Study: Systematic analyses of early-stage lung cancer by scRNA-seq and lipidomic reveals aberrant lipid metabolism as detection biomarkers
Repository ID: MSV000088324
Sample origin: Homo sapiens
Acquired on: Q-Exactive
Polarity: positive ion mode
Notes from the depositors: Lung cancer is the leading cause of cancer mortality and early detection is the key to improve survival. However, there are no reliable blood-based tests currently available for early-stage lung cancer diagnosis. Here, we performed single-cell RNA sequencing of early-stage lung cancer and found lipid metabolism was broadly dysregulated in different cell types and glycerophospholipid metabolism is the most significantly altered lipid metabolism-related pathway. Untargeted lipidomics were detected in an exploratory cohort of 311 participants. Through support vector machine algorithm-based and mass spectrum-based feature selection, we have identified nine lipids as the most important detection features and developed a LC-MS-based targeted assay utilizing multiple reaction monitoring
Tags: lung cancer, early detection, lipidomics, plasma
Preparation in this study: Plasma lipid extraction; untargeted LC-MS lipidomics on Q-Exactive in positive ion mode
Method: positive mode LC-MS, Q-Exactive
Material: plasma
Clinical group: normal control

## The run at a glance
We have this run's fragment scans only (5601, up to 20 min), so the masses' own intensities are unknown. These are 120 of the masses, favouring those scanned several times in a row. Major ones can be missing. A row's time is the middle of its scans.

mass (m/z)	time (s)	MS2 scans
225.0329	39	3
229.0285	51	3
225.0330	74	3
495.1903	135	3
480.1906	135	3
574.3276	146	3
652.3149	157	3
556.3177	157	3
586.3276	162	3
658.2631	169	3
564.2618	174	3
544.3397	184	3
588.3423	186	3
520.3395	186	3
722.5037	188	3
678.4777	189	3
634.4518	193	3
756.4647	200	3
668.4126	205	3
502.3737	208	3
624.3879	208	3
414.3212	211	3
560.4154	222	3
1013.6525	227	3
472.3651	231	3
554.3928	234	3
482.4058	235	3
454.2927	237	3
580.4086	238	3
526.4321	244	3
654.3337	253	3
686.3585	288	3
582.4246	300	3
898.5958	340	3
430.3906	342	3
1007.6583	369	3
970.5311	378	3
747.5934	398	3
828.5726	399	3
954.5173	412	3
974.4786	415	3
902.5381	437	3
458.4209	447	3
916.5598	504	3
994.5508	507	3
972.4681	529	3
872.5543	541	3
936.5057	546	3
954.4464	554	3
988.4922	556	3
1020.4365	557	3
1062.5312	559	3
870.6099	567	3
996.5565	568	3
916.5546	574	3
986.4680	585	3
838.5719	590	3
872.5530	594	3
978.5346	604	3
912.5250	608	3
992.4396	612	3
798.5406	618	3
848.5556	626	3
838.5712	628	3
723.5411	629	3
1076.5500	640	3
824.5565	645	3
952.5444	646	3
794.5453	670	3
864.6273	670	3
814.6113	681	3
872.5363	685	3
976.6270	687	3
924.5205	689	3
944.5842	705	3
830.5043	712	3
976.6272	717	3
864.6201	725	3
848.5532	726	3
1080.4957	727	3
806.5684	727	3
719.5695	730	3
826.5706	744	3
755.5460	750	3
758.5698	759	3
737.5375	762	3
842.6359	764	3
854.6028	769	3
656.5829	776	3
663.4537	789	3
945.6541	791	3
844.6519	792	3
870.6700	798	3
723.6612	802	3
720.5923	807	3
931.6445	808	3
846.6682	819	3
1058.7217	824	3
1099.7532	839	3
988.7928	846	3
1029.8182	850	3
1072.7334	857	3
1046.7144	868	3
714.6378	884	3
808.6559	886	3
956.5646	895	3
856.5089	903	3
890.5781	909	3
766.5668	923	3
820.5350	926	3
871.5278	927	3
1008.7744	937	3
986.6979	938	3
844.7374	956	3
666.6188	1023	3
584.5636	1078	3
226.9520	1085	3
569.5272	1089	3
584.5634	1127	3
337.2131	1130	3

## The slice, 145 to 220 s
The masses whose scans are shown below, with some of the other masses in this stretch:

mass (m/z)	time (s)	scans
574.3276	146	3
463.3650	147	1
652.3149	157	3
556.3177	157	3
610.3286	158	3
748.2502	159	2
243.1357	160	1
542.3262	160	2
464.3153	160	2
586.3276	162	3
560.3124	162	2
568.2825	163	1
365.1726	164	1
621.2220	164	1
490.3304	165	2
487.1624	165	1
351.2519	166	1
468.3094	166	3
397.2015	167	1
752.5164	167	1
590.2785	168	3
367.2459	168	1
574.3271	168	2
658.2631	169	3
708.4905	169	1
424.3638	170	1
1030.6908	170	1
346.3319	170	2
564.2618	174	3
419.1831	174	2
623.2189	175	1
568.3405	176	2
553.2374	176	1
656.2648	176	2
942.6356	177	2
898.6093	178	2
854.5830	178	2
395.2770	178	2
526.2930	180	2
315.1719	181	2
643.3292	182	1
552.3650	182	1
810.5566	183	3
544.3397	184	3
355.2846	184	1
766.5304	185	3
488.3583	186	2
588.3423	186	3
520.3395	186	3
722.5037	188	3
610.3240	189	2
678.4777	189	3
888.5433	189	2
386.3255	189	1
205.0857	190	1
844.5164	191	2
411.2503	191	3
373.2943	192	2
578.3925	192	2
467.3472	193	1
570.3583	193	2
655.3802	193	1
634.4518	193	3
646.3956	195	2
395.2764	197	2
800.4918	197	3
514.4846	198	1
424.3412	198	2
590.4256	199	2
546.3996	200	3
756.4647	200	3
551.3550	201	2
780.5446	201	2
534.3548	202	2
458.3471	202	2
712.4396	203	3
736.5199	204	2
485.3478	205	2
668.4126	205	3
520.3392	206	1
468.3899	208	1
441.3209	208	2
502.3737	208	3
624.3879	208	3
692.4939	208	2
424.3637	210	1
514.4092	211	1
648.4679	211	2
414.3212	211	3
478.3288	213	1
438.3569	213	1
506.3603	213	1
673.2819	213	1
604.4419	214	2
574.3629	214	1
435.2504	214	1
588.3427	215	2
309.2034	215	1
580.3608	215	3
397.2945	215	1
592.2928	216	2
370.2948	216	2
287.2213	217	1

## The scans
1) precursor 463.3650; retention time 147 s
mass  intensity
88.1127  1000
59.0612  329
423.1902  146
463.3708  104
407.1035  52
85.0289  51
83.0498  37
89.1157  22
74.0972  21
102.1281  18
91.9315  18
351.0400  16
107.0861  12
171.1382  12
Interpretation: Low-mass fragments fit 88.1127 C5H14N+, 85.0289 C4H5O2+, 59.0612 C2H7N2+. Candidate ion formulas, none certain: C26H47N4O3+ 0.45. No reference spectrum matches.

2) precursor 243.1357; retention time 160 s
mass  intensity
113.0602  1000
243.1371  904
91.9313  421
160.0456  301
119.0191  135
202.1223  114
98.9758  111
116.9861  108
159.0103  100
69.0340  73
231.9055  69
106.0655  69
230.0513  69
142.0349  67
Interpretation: Tentative composition C14H20NaO2+. This ion alone may not settle the call.

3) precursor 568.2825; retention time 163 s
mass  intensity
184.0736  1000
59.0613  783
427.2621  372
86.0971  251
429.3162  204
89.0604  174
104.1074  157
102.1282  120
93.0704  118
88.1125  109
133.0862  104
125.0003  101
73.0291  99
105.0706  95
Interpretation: Low-mass fragments fit 105.0706 C8H9+, 104.1074 C5H14NO+, 102.1282 C6H16N+, 93.0704 C7H9+, 89.0604 C4H9O2+, 88.1125 C5H14N+, 86.0971 C5H12N+, 73.0291 C3H5O2+, 59.0613 C2H7N2+. Formula: undetermined. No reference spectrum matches.

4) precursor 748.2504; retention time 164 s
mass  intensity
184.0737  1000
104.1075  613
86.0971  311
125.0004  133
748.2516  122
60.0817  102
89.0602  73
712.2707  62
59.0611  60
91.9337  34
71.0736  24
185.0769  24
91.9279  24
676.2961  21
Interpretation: Low-mass fragments fit 104.1075 C5H14NO+, 89.0602 C4H9O2+, 86.0971 C5H12N+, 60.0817 C3H10N+, 59.0611 C2H7N2+. Formula: undetermined. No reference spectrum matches.

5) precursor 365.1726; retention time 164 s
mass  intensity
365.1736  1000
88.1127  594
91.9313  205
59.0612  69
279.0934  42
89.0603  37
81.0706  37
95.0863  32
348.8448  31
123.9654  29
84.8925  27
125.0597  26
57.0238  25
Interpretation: Low-mass fragments fit 95.0863 C7H11+, 89.0603 C4H9O2+, 88.1127 C5H14N+, 81.0706 C6H9+, 59.0612 C2H7N2+. Formula: undetermined. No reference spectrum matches.

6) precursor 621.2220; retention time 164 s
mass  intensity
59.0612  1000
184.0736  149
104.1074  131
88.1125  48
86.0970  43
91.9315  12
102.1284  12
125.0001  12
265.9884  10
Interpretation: Low-mass fragments fit 104.1074 C5H14NO+, 59.0612 C2H7N2+. Formula: undetermined. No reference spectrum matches.

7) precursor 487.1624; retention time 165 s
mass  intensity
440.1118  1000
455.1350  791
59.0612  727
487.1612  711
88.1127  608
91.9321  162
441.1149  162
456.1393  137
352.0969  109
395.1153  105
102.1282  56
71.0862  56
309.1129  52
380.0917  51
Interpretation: Low-mass fragments fit 102.1282 C6H16N+, 88.1127 C5H14N+, 71.0862 C5H11+, 59.0612 C2H7N2+. Formula: undetermined. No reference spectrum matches.

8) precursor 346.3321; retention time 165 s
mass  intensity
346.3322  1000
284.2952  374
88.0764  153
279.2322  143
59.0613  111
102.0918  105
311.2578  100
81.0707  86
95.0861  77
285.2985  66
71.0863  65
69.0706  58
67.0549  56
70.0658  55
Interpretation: Likely formula C20H43NO3 ([M+H]+, ion C20H44NO3+). This scan alone may not settle the call. (p = 0.77).
Fragment ions:
  67.0549 C5H7+
  69.0706 C5H9+
  70.0658 C4H8N+
  71.0863 C5H11+
  81.0707 C6H9+
  88.0764 C4H10NO+
  95.0861 C7H11+
  102.0918 C5H12NO+
  284.2952 C18H38NO+ (loss of C2H6O2)
  346.3322 precursor
Candidates, with the chance of each:
  2-[2-(2-hydroxyethoxy)ethyl-tetradecylamino]ethanol, CCCCCCCCCCCCCCN(CCO)CCOCCO as [M+H]+ 0.41
  tris(2-hydroxyethyl)-tetradecylazanium, CCCCCCCCCCCCCC[N+](CCO)(CCO)CCO as [M]+ 0.28
  something else 0.31

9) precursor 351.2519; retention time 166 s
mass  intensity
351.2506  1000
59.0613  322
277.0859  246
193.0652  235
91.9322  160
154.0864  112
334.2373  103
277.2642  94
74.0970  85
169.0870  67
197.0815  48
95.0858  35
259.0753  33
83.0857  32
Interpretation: Low-mass fragments fit 95.0858 C7H11+, 83.0857 C6H11+, 74.0970 C4H12N+, 59.0613 C2H7N2+. Formula: undetermined. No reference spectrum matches.

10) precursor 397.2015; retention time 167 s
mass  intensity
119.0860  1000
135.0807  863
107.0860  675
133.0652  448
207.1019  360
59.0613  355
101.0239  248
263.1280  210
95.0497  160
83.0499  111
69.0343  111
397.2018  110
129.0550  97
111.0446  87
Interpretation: Likely formula C24H28O5 ([M+H]+, ion C24H29O5+). (p = 0.74).
Fragment ions:
  69.0343 C4H5O+
  83.0499 C5H7O+
  95.0497 C6H7O+
  101.0239 C4H5O3+
  107.0860 C8H11+
  111.0446 C6H7O2+
  119.0860 C9H11+
  129.0550 C6H9O3+
  133.0652 C9H9O+
  135.0807 C9H11O+
  207.1019 C12H15O3+
  263.1280 C15H19O4+
  397.2018 precursor

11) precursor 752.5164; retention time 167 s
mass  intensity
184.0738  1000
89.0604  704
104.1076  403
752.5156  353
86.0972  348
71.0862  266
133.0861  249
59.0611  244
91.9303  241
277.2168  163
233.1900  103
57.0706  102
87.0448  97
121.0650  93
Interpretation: Low-mass fragments fit 104.1076 C5H14NO+, 89.0604 C4H9O2+, 87.0448 C4H7O2+, 86.0972 C5H12N+, 71.0862 C5H11+, 59.0611 C2H7N2+, 57.0706 C4H9+. Formula: undetermined. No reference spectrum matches.

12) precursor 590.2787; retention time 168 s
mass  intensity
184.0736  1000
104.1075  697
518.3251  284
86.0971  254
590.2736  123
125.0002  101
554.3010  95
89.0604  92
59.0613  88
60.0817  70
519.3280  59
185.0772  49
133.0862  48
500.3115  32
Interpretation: Candidate ion formulas, none certain: C32H45KN3O3S+ 0.50. If right, neutral C32H45N3O3S, [M+K]+. If C32H45KN3O3S+: assigned product ions: 125.0002 C4H6KO2+, 104.1075 C5H14NO+, 86.0971 C5H12N+, 60.0817 C3H10N+, 59.0613 C2H7N2+. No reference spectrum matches.

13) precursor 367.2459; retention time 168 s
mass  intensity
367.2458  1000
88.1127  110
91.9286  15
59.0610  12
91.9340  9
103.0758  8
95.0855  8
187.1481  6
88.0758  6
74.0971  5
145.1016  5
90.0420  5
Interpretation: Tentative composition C19H36NaO5+. This ion alone may not settle the call.

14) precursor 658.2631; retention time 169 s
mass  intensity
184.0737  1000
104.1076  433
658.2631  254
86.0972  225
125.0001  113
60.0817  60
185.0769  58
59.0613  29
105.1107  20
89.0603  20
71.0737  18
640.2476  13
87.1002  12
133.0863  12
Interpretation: Low-mass fragments fit 104.1076 C5H14NO+, 86.0972 C5H12N+, 60.0817 C3H10N+. Formula: undetermined. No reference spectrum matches.

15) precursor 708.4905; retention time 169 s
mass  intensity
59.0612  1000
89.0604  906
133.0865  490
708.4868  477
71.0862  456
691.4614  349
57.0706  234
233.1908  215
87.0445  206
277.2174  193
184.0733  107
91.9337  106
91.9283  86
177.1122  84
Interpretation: Tentative composition C36H70NO12+. (p = 0.61).
Fragment ions:
  57.0706 C4H9+
  71.0862 C5H11+
  87.0445 C4H7O2+
  89.0604 C4H9O2+
  133.0865 C6H13O3+
  177.1122 C8H17O4+
  233.1908 C16H25O+
  277.2174 C18H29O2+
  691.4614 C36H67O12+ (loss of NH3)
  708.4868 precursor
Candidates for C36H66O12 [M+NH4]+, with the chance of each:
  Octoxynol-11, CC(C)(C)CC(C)(C)c1ccc(OCCOCCOCCOCCOCCOCCOCCOCCOCCOCCOCCO)cc1 0.44
  CCCCCCCCc1ccc(OCCOCCOCCOCCOCCOCCOCCOCCOCCOCCOCCO)cc1 0.04
  something else 0.52

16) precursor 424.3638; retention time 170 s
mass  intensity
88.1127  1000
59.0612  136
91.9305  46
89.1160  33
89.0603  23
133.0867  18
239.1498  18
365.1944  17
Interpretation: Tentative composition C22H50NO6+. (p = 0.84) Likely class: Organooxygen compounds. This scan alone may not settle the call.

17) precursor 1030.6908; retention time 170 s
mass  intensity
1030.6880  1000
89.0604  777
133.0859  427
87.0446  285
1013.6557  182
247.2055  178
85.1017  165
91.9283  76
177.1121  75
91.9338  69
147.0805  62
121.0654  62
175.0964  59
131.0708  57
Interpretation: Tentatively CCCCCCCCCc1ccc(OCCOCCOCCOCCOCCOCCOCCOCCOCCOCCOCCOCCOCCOCCOCCOCCOCCOCCO)cc1 (C51H96O19, [M+NH4]+). (p = 0.67).
Fragment ions:
  85.1017 C6H13+
  87.0446 C4H7O2+
  89.0604 C4H9O2+
  121.0654 C8H9O+
  131.0708 C6H11O3+
  133.0859 C6H13O3+
  147.0805 C10H11O+
  175.0964 C8H15O4+
  177.1121 C8H17O4+
  247.2055 C17H27O+
  1030.6880 precursor
Candidates for C51H96O19 [M+NH4]+, with the chance of each:
  CCCCCCCCCc1ccc(OCCOCCOCCOCCOCCOCCOCCOCCOCCOCCOCCOCCOCCOCCOCCOCCOCCOCCO)cc1 0.67
  something else 0.33

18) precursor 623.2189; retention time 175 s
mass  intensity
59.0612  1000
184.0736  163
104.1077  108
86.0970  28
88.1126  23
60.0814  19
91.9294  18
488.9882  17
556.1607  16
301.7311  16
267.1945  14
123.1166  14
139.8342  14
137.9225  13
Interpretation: Low-mass fragments fit 104.1077 C5H14NO+, 59.0612 C2H7N2+. Formula: undetermined. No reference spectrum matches.

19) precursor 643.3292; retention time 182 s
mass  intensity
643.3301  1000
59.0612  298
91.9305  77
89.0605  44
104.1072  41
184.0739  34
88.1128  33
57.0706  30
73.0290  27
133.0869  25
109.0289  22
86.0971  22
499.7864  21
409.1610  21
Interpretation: Ion formula C30H52NaO13+; adduct and structure open. This ion alone may not settle the call.

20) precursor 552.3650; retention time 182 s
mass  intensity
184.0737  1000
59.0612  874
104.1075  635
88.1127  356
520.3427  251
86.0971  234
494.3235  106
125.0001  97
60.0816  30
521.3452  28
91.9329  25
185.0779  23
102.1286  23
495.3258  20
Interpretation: Tentatively the lipid LPC 19:1;O (C27H54NO8P, [M+H]+). (p = 0.82).
Fragment ions:
  86.0971 C5H12N+
  88.1127 C5H14N+
  104.1075 C5H14NO+
  125.0001 C2H6O4P+
  494.3235 C24H49NO7P+ (loss of C3H6O)
  520.3427 C26H51NO7P+ (loss of CH4O)

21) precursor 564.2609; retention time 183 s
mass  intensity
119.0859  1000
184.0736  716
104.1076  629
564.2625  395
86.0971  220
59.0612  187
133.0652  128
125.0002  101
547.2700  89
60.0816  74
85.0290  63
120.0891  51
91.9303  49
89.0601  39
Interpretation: Low-mass fragments fit 119.0859 C9H11+, 104.1076 C5H14NO+, 86.0971 C5H12N+, 85.0290 C4H5O2+, 60.0816 C3H10N+, 59.0612 C2H7N2+. Formula: undetermined. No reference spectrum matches.

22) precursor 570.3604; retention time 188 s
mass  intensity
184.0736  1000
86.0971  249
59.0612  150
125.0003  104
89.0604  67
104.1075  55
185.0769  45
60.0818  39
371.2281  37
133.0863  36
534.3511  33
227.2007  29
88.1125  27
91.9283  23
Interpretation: Ion formula C30H53NO7P+; adduct and structure open. (p = 1.00).
Fragment ions:
  86.0971 C5H12N+
  104.1075 C5H14NO+
  125.0003 C2H6O4P+

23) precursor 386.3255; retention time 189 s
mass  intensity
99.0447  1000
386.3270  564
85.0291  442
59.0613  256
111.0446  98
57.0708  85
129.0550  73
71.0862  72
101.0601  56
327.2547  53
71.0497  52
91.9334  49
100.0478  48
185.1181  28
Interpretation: Tentative composition C22H44NO4+. (p = 0.77).
Fragment ions:
  57.0708 C4H9+
  71.0497 C4H7O+
  71.0862 C5H11+
  85.0291 C4H5O2+
  99.0447 C5H7O2+
  101.0601 C5H9O2+
  111.0446 C6H7O2+
  129.0550 C6H9O3+
  327.2547 C19H35O4+ (loss of C3H9N)
  386.3270 precursor

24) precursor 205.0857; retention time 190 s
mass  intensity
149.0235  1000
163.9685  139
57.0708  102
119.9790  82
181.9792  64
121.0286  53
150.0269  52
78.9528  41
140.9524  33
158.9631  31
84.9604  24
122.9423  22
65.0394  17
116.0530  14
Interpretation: [M+H-H2O]+ of C12H14O4; a weak lead is Monobutyl phthalate, CCCCOC(=O)c1ccccc1C(=O)O or something close to it. (p = 0.55).
Fragment ions:
  57.0708 C4H9+
  121.0286 C7H5O2+ (loss of C5H8O)
  149.0235 C8H5O3+ (loss of C4H8)
Candidates for C12H14O4 [M+H-H2O]+, with the chance of each:
  Monobutyl phthalate, CCCCOC(=O)c1ccccc1C(=O)O 0.21
  something else 0.79

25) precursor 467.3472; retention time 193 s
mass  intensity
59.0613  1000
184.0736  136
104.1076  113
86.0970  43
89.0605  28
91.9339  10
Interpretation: Low-mass fragments fit 104.1076 C5H14NO+, 59.0613 C2H7N2+. Candidate ion formulas, none certain: C26H47N2O5+ 0.41. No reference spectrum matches.

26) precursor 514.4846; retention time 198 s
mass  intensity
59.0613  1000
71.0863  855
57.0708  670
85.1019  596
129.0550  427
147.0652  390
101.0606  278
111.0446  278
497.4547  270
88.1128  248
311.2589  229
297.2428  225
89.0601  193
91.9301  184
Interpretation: Ion formula C31H64NO4+; adduct and structure open. (p = 1.00).
Fragment ions:
  57.0708 C4H9+
  71.0863 C5H11+
  85.1019 C6H13+
  101.0606 C5H9O2+
  111.0446 C6H7O2+
  129.0550 C6H9O3+
  147.0652 C6H11O4+

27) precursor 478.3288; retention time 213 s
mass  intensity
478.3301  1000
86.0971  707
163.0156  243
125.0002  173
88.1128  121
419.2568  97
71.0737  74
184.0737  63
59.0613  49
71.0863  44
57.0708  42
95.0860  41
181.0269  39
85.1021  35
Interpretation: Likely the lipid LPC 16:0 (C24H50NO7P, [M+H-H2O]+). (p = 0.80).
Fragment ions:
  57.0708 C4H9+
  71.0863 C5H11+
  85.1021 C6H13+
  86.0971 C5H12N+
  88.1128 C5H14N+
  95.0860 C7H11+
  125.0002 C2H6O4P+
  163.0156 C5H8O4P+
  181.0269 C5H10O5P+
  419.2568 C21H40O6P+ (loss of C3H9N)
  478.3301 precursor

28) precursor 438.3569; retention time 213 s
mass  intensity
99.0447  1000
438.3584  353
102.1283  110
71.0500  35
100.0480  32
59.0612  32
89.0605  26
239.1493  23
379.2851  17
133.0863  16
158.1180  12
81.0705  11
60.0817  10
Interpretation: [M]+ of C26H48NO4; a weak lead is CCCCCC=CCC=CCCCCCCCC(=O)OC(CC[N+](C)(C)C)CC(=O)O or something close to it. (p = 0.54).
Fragment ions:
  99.0447 C5H7O2+
  102.1283 C6H16N+
  438.3584 precursor

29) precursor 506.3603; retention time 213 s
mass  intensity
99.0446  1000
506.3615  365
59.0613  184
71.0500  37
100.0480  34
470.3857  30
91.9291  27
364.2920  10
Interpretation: Tentative composition C26H53NO6P+. (p = 0.89). Likely class: Glycerophospholipids. This scan alone may not settle the call.
Fragment ions:
  99.0446 C5H7O2+
  506.3615 precursor

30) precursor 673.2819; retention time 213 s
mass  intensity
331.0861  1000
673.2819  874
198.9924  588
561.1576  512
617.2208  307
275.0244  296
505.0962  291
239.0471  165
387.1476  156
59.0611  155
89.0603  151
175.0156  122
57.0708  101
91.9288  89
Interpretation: Losses from the precursor: C4H8 to 617.2208. Low-mass fragments fit 89.0603 C4H9O2+, 59.0611 C2H7N2+, 57.0708 C4H9+. Formula: undetermined. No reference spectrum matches.

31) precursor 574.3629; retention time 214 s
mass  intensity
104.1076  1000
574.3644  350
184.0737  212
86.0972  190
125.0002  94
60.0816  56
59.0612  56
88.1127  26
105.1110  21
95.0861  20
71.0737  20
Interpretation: Low-mass fragments fit 104.1076 C5H14NO+, 86.0972 C5H12N+, 60.0816 C3H10N+, 59.0612 C2H7N2+. Formula: undetermined. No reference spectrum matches.

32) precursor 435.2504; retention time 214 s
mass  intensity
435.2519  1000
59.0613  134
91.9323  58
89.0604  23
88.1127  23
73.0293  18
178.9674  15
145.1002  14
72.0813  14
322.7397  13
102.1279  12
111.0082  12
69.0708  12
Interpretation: Low-mass fragments fit 111.0082 C5H3O3+, 102.1279 C6H16N+, 89.0604 C4H9O2+, 88.1127 C5H14N+, 73.0293 C3H5O2+, 72.0813 C4H10N+, 69.0708 C5H9+, 59.0613 C2H7N2+. Formula: undetermined. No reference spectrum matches.

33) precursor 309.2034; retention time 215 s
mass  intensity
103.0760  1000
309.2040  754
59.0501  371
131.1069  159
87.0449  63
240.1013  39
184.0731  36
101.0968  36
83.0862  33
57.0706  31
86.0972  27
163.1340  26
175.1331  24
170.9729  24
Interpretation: Likely 2,2,4-Trimethyl-1,3-pentadienol diisobutyrate, CC(C)C(=O)OCC(C)(C)C(OC(=O)C(C)C)C(C)C (C16H30O4, [M+Na]+). This ion alone may not settle the call. (p = 0.87).
Fragment ions:
  59.0501 C3H7O+
  87.0449 C4H7O2+ from *OC(=O)C(C)C
  103.0760 C5H11O2+ from *COC(=O)C(C)C
  131.1069 C7H15O2+
  309.2040 precursor

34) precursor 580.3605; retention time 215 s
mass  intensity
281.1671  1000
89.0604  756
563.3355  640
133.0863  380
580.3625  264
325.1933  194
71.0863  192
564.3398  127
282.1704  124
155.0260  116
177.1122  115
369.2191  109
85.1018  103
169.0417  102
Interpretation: Tentative composition C28H55NO9P+. This scan alone may not settle the call. (p = 0.73).
Fragment ions:
  71.0863 C5H11+
  85.1018 C6H13+
  89.0604 C4H9O2+
  133.0863 C6H13O3+
  177.1122 C8H17O4+
  369.2191 C19H31NO6+•
  563.3355 C28H52O9P+ (loss of NH3)
  580.3625 precursor

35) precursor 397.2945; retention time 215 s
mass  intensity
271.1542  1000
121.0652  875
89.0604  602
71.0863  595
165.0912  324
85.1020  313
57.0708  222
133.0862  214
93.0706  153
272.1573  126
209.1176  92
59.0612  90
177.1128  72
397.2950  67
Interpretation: Likely formula C23H40O5 ([M+H]+, ion C23H41O5+). (p = 0.99). Likely class: Phenol ethers.
Fragment ions:
  57.0708 C4H9+
  71.0863 C5H11+
  85.1020 C6H13+
  93.0706 C7H9+
  121.0652 C8H9O+
  165.0912 C10H13O2+
  209.1176 C12H17O3+
  271.1542 C14H23O5+
  397.2950 precursor
Candidates for C23H40O5 [M+H]+, with the chance of each:
  CCCCCCC(C)(C)c1ccc(OCCOCCOCCOCCO)cc1 0.08
  nonoxynol 4, CCCCCCCCCc1ccc(OCCOCCOCCOCCO)cc1 0.07
  something else 0.85

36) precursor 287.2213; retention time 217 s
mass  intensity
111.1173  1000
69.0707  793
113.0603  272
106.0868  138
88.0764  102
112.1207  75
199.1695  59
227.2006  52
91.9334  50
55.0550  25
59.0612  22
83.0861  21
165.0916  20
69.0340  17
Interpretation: Elutes with scan 33, and the two masses fit one molecule, C16H30O4, as [M+Na]+ there and [M+H]+ here. Likely 2,2,4-Trimethyl-1,3-pentadienol diisobutyrate, CC(C)C(=O)OCC(C)(C)C(OC(=O)C(C)C)C(C)C (C16H30O4, [M+H]+). (p = 0.90).
Fragment ions:
  69.0707 C5H9+
  111.1173 C8H15+
  113.0603 C6H9O2+
  199.1695 C12H23O2+ (loss of C4H8O2)
  227.2006 C14H27O2+ (loss of C2H4O2)
Candidates for C16H30O4 [M+H]+, with the chance of each:
  2,2,4-Trimethyl-1,3-pentadienol diisobutyrate, CC(C)C(=O)OCC(C)(C)C(OC(=O)C(C)C)C(C)C 0.90
  something else 0.10

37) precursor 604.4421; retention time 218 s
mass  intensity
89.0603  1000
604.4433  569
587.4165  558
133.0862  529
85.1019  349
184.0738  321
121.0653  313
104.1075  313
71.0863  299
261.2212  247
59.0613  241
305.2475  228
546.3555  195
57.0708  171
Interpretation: Losses from the precursor: NH3 to 587.4165. Candidate ion formulas, none certain: C32H62NO9+ 0.76. If C32H62NO9+: peaks explained: 587.4165 C32H59O9+, 305.2475 C20H33O2+, 261.2212 C18H29O+, 121.0653 C8H9O+, 85.1019 C6H13+, 71.0863 C5H11+, 57.0708 C4H9+. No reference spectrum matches.

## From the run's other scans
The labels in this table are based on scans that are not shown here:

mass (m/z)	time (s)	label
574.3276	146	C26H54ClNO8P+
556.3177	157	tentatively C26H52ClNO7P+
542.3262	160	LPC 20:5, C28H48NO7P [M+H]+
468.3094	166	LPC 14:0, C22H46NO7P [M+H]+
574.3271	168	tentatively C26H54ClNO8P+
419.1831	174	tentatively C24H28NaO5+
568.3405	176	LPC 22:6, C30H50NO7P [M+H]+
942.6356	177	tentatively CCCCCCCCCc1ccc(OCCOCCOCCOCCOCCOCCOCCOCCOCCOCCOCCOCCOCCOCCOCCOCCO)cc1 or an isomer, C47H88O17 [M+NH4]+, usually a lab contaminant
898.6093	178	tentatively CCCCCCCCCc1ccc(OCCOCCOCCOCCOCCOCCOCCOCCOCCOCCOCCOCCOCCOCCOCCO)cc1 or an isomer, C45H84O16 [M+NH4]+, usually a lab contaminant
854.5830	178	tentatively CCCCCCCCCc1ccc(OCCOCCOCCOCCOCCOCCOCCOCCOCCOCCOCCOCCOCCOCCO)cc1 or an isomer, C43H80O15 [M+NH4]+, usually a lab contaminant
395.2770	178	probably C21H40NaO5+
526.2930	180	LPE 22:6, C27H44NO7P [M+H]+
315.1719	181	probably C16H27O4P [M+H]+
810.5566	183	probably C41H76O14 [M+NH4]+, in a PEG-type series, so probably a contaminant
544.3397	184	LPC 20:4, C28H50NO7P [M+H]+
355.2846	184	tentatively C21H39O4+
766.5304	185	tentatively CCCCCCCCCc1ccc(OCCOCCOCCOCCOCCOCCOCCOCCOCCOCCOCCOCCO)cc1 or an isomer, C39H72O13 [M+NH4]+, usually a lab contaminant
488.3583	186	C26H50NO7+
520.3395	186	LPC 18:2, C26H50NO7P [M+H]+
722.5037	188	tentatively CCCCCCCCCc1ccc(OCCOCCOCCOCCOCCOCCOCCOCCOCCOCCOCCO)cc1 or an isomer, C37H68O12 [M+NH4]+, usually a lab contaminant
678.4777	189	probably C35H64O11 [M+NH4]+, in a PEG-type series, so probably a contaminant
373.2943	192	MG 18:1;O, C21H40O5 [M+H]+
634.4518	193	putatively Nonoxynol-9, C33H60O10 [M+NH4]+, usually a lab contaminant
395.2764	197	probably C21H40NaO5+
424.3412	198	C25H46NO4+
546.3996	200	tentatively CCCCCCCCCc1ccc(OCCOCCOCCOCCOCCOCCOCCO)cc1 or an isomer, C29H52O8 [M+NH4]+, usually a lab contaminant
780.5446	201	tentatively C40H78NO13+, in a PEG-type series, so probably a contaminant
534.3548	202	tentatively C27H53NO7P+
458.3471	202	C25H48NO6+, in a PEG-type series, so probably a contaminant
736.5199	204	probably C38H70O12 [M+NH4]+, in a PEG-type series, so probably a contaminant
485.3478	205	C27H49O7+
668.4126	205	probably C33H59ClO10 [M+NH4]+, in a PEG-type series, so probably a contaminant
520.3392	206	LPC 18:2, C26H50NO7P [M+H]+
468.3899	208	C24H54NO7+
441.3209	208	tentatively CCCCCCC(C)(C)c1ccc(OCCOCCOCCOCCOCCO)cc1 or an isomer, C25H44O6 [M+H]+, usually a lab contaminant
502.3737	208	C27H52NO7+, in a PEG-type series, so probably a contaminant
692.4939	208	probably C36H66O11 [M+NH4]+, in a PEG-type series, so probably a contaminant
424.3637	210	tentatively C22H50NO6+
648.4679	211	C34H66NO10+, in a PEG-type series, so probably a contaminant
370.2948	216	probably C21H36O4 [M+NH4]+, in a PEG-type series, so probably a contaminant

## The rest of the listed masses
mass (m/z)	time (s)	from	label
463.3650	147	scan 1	not assigned
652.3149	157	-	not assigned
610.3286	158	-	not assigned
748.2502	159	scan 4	not assigned
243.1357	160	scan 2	tentatively C14H20NaO2+
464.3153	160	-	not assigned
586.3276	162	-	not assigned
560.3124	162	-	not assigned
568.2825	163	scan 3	not assigned
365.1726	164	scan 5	not assigned
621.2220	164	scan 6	not assigned
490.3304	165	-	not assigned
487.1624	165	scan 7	not assigned
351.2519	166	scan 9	not assigned
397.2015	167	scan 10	probably C24H28O5 [M+H]+
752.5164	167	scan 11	not assigned
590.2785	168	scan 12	not assigned
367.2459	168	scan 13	tentatively C19H36NaO5+
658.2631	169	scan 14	not assigned
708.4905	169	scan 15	tentatively C36H70NO12+
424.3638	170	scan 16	tentatively C22H50NO6+
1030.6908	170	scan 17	tentatively CCCCCCCCCc1ccc(OCCOCCOCCOCCOCCOCCOCCOCCOCCOCCOCCOCCOCCOCCOCCOCCOCCOCCO)cc1, C51H96O19 [M+NH4]+, usually a lab contaminant
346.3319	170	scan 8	probably C20H43NO3 [M+H]+
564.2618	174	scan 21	not assigned
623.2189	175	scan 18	not assigned
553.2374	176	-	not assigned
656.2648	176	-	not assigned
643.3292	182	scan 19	probably C30H52NaO13+
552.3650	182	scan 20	tentatively LPC 19:1;O, C27H54NO8P [M+H]+
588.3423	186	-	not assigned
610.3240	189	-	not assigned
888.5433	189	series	likely an ethoxylated polymer, one of a series with steps of C2H4O
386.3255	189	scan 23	tentatively C22H44NO4+
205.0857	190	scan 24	tentatively Monobutyl phthalate or an isomer, C12H14O4 [M+H-H2O]+, usually a lab contaminant
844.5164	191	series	likely an ethoxylated polymer, one of a series with steps of C2H4O
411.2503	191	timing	probably [M+K]+ of the molecule that gives 373.2943 (MG 18:1;O)
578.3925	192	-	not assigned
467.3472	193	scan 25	not assigned
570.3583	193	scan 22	C30H53NO7P+
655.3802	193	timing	probably [M+K]+ of the molecule that gives 634.4518 (putatively Nonoxynol-9), usually a lab contaminant
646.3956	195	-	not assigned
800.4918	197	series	likely an ethoxylated polymer, one of a series with steps of C2H4O
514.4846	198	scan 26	C31H64NO4+
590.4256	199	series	likely an ethoxylated polymer, one of a series with steps of C2H4O
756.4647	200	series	likely an ethoxylated polymer, one of a series with steps of C2H4O
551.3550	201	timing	probably [M+Na]+ of the molecule that gives 546.3996 (tentatively CCCCCCCCCc1ccc(OCCOCCOCCOCCOCCOCCOCCO)cc1 or an isomer), usually a lab contaminant
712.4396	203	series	likely an ethoxylated polymer, one of a series with steps of C2H4O
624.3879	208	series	likely an ethoxylated polymer, one of a series with steps of C2H4O
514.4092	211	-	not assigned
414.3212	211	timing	probably [M+NH4]+ of the molecule that gives 397.2945 (C23H40O5)
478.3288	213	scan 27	likely LPC 16:0, C24H50NO7P [M+H-H2O]+
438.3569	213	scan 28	tentatively CCCCCC=CCC=CCCCCCCCC(=O)OC(CC[N+](C)(C)C)CC(=O)O or an isomer, C26H48NO4 [M]+
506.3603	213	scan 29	tentatively C26H53NO6P+
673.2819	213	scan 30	not assigned
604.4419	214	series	likely an ethoxylated polymer, one of a series with steps of C2H4O
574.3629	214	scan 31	not assigned
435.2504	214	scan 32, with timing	probably [M+K]+ of the molecule that gives 397.2945 (C23H40O5)
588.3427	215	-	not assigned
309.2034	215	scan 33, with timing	probably [M+Na]+ of the molecule that gives 287.2213 (C16H30O4), usually a lab contaminant
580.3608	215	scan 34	tentatively C28H55NO9P+, in a PEG-type series, so probably a contaminant
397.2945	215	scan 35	probably C23H40O5 [M+H]+
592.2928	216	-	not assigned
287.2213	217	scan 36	likely 2,2,4-Trimethyl-1,3-pentadienol diisobutyrate, C16H30O4 [M+H]+, usually a lab contaminant

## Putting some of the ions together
- At 192 s, 2 masses probably come from one molecule, MG 18:1;O (C21H40O5): 373.2943 [M+H]+ and 411.2503 [M+K]+.
- At 193 s, 2 masses probably come from one molecule, putatively Nonoxynol-9 (C33H60O10), usually a lab contaminant: 634.4518 [M+NH4]+ and 655.3802 [M+K]+.
- At 200 s, 2 masses probably come from one molecule, tentatively CCCCCCCCCc1ccc(OCCOCCOCCOCCOCCOCCOCCO)cc1 or an isomer (C29H52O8), usually a lab contaminant: 546.3996 [M+NH4]+ and 551.3550 [M+Na]+.
- At 215 s, 3 masses probably come from one molecule, C23H40O5: 397.2945 [M+H]+, 414.3212 [M+NH4]+ and 435.2504 [M+K]+.
- At 217 s, 2 masses probably come from one molecule, likely 2,2,4-Trimethyl-1,3-pentadienol diisobutyrate (C16H30O4), usually a lab contaminant: 287.2213 [M+H]+ and 309.2034 [M+Na]+.